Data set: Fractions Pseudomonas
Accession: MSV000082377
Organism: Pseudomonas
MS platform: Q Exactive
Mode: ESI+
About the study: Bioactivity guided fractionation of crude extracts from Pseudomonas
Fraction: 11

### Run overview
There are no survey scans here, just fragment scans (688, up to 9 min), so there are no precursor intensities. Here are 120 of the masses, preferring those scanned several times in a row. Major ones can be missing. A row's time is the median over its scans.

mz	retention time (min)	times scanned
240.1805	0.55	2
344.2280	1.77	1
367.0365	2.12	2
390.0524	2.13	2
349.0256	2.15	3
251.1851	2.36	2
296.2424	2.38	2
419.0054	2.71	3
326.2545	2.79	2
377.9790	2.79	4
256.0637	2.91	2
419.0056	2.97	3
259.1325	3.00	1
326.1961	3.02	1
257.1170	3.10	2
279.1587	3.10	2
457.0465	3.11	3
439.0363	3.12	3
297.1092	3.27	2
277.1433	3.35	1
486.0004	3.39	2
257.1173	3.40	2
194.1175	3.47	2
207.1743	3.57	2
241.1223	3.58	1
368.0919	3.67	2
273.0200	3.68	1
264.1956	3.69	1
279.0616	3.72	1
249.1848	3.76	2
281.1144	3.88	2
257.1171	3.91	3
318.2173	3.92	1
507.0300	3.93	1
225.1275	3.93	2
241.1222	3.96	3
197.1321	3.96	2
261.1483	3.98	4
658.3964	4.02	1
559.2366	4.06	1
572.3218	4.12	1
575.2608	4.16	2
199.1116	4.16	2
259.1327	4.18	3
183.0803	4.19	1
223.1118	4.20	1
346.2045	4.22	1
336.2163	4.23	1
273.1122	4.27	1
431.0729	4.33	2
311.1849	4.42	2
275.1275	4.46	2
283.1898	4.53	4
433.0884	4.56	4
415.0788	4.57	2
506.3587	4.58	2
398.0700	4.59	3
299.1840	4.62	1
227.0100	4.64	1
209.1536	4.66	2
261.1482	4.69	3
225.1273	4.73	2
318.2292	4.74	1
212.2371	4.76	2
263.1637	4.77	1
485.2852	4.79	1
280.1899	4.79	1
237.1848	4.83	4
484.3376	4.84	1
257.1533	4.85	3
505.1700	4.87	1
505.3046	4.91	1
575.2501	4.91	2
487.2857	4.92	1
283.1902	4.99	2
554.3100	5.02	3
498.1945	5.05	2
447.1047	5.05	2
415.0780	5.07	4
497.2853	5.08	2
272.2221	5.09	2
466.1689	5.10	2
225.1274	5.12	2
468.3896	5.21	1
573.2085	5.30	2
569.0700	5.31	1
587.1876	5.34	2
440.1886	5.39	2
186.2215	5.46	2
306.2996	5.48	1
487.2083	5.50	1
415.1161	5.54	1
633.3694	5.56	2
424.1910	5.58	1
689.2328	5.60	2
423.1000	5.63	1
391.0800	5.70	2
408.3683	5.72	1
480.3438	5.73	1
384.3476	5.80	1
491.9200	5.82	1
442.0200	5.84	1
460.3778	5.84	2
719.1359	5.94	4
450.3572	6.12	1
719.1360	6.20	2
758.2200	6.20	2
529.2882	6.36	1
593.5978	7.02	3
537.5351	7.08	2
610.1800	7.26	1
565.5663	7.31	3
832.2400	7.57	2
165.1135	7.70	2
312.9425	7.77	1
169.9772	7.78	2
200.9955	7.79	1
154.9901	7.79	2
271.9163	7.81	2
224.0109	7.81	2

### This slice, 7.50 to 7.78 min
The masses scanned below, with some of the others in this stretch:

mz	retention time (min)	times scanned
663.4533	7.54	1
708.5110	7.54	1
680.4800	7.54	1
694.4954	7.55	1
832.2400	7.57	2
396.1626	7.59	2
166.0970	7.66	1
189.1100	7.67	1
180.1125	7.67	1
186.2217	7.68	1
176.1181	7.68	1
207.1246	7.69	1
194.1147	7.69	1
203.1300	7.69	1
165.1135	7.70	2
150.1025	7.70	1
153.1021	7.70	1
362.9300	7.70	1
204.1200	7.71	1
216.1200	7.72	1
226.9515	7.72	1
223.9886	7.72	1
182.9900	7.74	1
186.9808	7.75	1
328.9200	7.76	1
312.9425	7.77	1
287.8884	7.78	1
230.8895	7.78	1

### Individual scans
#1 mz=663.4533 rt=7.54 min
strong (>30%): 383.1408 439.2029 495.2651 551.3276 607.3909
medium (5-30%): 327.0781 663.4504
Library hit: Tris(2,4-di-tert-butylphenyl)phosphate; C42H63O4P; [M+H]+; CC(C)(C)c1ccc(OP(=O)(Oc2ccc(C(C)(C)C)cc2C(C)(C)C)Oc2ccc(C(C)(C)C)cc2C(C)(C)C)c(C(C)(C)C)c1. Class: Organic acids and derivatives / Organic phosphoric acids and derivatives.
Assigned peaks: 383.1408 C22H24O4P+; 439.2029 C26H32O4P+; 495.2651 C30H40O4P+; 551.3276 C34H48O4P+; 607.3909 C38H56O4P+ (loss of C4H8); 663.4504 C42H64O4P+ precursor

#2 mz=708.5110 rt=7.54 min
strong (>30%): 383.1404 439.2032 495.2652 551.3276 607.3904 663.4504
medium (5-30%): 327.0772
Tentative formulas, best first: C44H71NO4P+, score 0.16.

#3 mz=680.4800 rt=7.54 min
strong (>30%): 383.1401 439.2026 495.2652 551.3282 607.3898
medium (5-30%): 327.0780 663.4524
Elutes with scan 1, and together they fit one molecule, C42H63O4P, as [M+H]+ there and [M+NH4]+ here. [M+NH4]+ of C42H63O4P, probably Tris(2,4-di-tert-butylphenyl)phosphate, CC(C)(C)c1ccc(OP(=O)(Oc2ccc(C(C)(C)C)cc2C(C)(C)C)Oc2ccc(C(C)(C)C)cc2C(C)(C)C)c(C(C)(C)C)c1. (p = 0.84). Likely class: Organic phosphoric acids and derivatives.
Assigned peaks: 327.0780 C18H16O4P+; 383.1401 C22H24O4P+; 439.2026 C26H32O4P+; 495.2652 C30H40O4P+; 551.3282 C34H48O4P+; 607.3898 C38H56O4P+ (loss of C4H11N); 663.4524 C42H64O4P+ (loss of NH3)
Ranked candidates for C42H63O4P [M+NH4]+: Tris(2,4-di-tert-butylphenyl)phosphate, CC(C)(C)c1ccc(OP(=O)(Oc2ccc(C(C)(C)C)cc2C(C)(C)C)Oc2ccc(C(C)(C)C)cc2C(C)(C)C)c(C(C)(C)C)c1: 0.84; something else: 0.16

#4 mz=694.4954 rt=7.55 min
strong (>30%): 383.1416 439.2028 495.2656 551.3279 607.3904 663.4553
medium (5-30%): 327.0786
Neutral losses: CH5N to 663.4553. Tentative formulas, best first: C43H69NO4P+, score 0.11.

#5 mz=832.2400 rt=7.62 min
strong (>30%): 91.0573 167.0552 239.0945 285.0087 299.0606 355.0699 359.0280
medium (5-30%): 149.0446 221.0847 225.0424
Likely siloxane background ion. (p = 0.95)

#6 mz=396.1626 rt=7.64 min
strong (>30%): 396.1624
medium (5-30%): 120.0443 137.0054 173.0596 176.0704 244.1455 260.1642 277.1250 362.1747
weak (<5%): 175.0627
Likely formula C23H25NO3S ([M+H]+, ion C23H26NO3S+). (p = 0.73).
Assigned peaks: 120.0443 C7H6NO+; 137.0054 C7H5OS+; 173.0596 C11H9O2+; 176.0704 C10H10NO2+; 244.1455 C16H20O2+•; 260.1642 C16H22NO2+; 277.1250 C16H21O2S+; 362.1747 C23H24NO3+ (loss of H2S); 396.1624 C23H26NO3S+ precursor

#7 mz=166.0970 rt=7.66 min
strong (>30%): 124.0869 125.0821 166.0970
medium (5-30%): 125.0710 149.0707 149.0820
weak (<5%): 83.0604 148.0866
Likely formula C8H11N3O ([M+H]+, ion C8H12N3O+). (p = 0.88).
Assigned peaks: 83.0604 C4H7N2+ (loss of C4H5NO); 124.0869 C6H10N3+ (loss of C2H2O); 125.0710 C6H9N2O+ (loss of C2H3N); 148.0866 C8H10N3+ (loss of H2O); 149.0707 C8H9N2O+ (loss of NH3); 166.0970 C8H12N3O+ precursor
Ranked candidates for C8H11N3O [M+H]+: N-(2,5-dimethylpyrimidin-4-yl)acetamide, CC(=O)Nc1nc(C)ncc1C (in silico): 0.09; CC(=O)Nc1cnc(C)nc1C (in silico): 0.04; CC(=O)Nc1nc(C)cnc1C (in silico): 0.04; something else: 0.83

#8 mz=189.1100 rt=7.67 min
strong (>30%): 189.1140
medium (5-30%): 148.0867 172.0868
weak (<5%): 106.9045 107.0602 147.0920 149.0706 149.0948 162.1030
Small ions: 107.0602 C6H7N2+.

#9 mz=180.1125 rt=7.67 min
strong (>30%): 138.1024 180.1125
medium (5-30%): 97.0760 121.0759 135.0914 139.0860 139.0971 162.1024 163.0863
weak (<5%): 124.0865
Likely formula C9H13N3O ([M+H]+, ion C9H14N3O+). (p = 0.81).
Assigned peaks: 97.0760 C5H9N2+ (loss of C4H5NO); 121.0759 C7H9N2+ (loss of C2H5NO); 124.0865 C6H10N3+ (loss of C3H4O); 135.0914 C8H11N2+ (loss of CH3NO); 138.1024 C7H12N3+ (loss of C2H2O); 139.0860 C7H11N2O+ (loss of C2H3N); 162.1024 C9H12N3+ (loss of H2O); 163.0863 C9H11N2O+ (loss of NH3); 180.1125 C9H14N3O+ precursor

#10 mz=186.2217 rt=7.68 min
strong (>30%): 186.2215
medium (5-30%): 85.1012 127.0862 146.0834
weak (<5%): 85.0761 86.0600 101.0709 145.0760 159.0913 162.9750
Ion formula C12H28N+; adduct and structure open.

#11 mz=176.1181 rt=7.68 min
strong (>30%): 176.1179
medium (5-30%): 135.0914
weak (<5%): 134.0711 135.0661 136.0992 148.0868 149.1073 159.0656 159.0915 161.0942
Ion formula C10H14N3+; adduct and structure open. (p = 0.99).
Assigned peaks: 134.0711 C7H8N3+ (loss of C3H6); 135.0914 C8H11N2+ (loss of C2H3N); 136.0992 C8H12N2+•; 148.0868 C8H10N3+ (loss of C2H4); 149.1073 C9H13N2+ (loss of HCN); 159.0915 C10H11N2+ (loss of NH3); 161.0942 C9H11N3+•; 176.1179 C10H14N3+ precursor

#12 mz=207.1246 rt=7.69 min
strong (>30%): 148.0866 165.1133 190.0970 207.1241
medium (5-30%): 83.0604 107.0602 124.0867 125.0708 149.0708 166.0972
Ion formula C10H15N4O+; adduct and structure open. (p = 1.00).
Assigned peaks: 83.0604 C4H7N2+; 107.0602 C6H7N2+; 124.0867 C6H10N3+ (loss of C4H5NO); 125.0708 C6H9N2O+ (loss of C4H6N2); 148.0866 C8H10N3+ (loss of C2H5NO); 149.0708 C8H9N2O+ (loss of C2H6N2); 165.1133 C8H13N4+ (loss of C2H2O); 166.0972 C8H12N3O+ (loss of C2H3N); 190.0970 C10H12N3O+ (loss of NH3); 207.1241 C10H15N4O+ precursor

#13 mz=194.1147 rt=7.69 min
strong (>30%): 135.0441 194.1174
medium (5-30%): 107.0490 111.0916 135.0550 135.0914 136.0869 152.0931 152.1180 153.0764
Small ions: 152.1180 C8H14N3+, 135.0914 C8H11N2+.

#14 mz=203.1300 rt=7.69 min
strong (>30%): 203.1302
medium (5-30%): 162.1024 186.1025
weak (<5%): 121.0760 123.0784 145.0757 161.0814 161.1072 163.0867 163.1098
Best ion formula, uncertain: C11H15N4+. (p = 0.84).
Assigned peaks: 121.0760 C7H9N2+ (loss of C4H6N2); 123.0784 C6H9N3+•; 145.0757 C9H9N2+ (loss of C2H6N2); 161.0814 C8H9N4+ (loss of C3H6); 161.1072 C10H13N2+ (loss of CH2N2); 162.1024 C9H12N3+ (loss of C2H3N); 163.1098 C9H13N3+•; 186.1025 C11H12N3+ (loss of NH3); 203.1302 C11H15N4+ precursor

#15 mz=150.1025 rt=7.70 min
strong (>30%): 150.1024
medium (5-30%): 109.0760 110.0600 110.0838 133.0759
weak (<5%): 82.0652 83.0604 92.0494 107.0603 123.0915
Ion formula C8H12N3+; adduct and structure open. (p = 1.00).
Assigned peaks: 92.0494 C6H6N+ (loss of C2H6N2); 107.0603 C6H7N2+ (loss of C2H5N); 109.0760 C6H9N2+ (loss of C2H3N); 123.0915 C7H11N2+ (loss of HCN); 133.0759 C8H9N2+ (loss of NH3); 150.1024 C8H12N3+ precursor

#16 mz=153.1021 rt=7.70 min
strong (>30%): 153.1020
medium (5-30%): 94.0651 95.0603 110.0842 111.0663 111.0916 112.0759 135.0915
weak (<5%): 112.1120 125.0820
Ion formula C8H13N2O+; adduct and structure open. (p = 0.96).
Assigned peaks: 94.0651 C6H8N+ (loss of C2H5NO); 95.0603 C5H7N2+ (loss of C3H6O); 111.0916 C6H11N2+ (loss of C2H2O); 112.0759 C6H10NO+ (loss of C2H3N); 135.0915 C8H11N2+ (loss of H2O); 153.1020 C8H13N2O+ precursor

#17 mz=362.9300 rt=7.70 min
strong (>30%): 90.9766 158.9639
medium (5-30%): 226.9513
Likely salt cluster ion. (p = 0.97)

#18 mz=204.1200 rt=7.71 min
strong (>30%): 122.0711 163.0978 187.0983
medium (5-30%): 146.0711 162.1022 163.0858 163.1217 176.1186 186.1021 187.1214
Small ions: 122.0711 C6H8N3+.

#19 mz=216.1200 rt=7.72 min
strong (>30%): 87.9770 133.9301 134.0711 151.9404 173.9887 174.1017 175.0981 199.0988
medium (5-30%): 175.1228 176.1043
Small ions: 134.0711 C7H8N3+.

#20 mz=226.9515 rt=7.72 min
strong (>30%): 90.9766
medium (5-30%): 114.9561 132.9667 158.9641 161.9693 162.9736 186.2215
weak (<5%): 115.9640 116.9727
Likely salt cluster ion. (p = 0.80)

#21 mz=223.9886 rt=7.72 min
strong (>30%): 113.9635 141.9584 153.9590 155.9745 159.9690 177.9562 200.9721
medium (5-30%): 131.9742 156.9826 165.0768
Likely inorganic or metal-containing ion. (p = 0.80)

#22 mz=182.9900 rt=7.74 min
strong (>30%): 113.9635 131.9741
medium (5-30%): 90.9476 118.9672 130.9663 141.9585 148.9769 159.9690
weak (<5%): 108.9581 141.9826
Likely inorganic or metal-containing ion. (p = 0.80)

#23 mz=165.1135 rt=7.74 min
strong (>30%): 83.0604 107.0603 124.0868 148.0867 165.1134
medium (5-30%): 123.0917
Ion formula C8H13N4+; adduct and structure open. (p = 1.00).
Assigned peaks: 83.0604 C4H7N2+ (loss of C4H6N2); 107.0603 C6H7N2+ (loss of C2H6N2); 123.0917 C7H11N2+ (loss of CH2N2); 124.0868 C6H10N3+ (loss of C2H3N); 148.0867 C8H10N3+ (loss of NH3); 165.1134 C8H13N4+ precursor

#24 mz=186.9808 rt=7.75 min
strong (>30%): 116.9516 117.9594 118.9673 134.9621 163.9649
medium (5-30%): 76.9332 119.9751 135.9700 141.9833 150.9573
Likely inorganic or metal-containing ion. (p = 0.80)

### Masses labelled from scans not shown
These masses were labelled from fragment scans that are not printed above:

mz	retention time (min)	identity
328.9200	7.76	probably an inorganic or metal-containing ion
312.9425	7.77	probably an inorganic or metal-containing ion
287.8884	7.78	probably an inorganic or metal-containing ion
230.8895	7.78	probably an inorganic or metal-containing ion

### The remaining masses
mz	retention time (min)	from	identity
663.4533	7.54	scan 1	putatively Tris(2,4-di-tert-butylphenyl)phosphate, C42H63O4P [M+H]+, usually a lab contaminant
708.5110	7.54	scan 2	unlabelled
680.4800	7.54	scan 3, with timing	probably [M+NH4]+ of the molecule that gives 663.4533 (putatively Tris(2,4-di-tert-butylphenyl)phosphate), usually a lab contaminant
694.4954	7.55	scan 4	unlabelled
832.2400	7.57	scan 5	probably a siloxane background ion
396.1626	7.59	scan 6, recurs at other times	probably C23H25NO3S [M+H]+ (perhaps background, or a peak's tail)
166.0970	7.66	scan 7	probably C8H11N3O [M+H]+
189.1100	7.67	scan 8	unlabelled
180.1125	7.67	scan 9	probably C9H13N3O [M+H]+
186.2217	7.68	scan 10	probably C12H28N+
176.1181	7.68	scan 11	C10H14N3+
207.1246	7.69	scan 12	C10H15N4O+
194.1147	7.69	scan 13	unlabelled
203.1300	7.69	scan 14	tentatively C11H15N4+
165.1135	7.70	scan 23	C8H13N4+
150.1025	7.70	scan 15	C8H12N3+
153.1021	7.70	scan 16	C8H13N2O+
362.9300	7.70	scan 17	probably a salt cluster ion
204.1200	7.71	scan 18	unlabelled
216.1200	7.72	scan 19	unlabelled
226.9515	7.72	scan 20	probably a salt cluster ion
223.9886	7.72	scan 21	probably an inorganic or metal-containing ion
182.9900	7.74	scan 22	probably an inorganic or metal-containing ion
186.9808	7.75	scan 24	probably an inorganic or metal-containing ion

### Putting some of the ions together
- At 7.54 min, 2 masses probably come from one molecule, putatively Tris(2,4-di-tert-butylphenyl)phosphate (C42H63O4P), usually a lab contaminant: 663.4533 [M+H]+ and 680.4800 [M+NH4]+.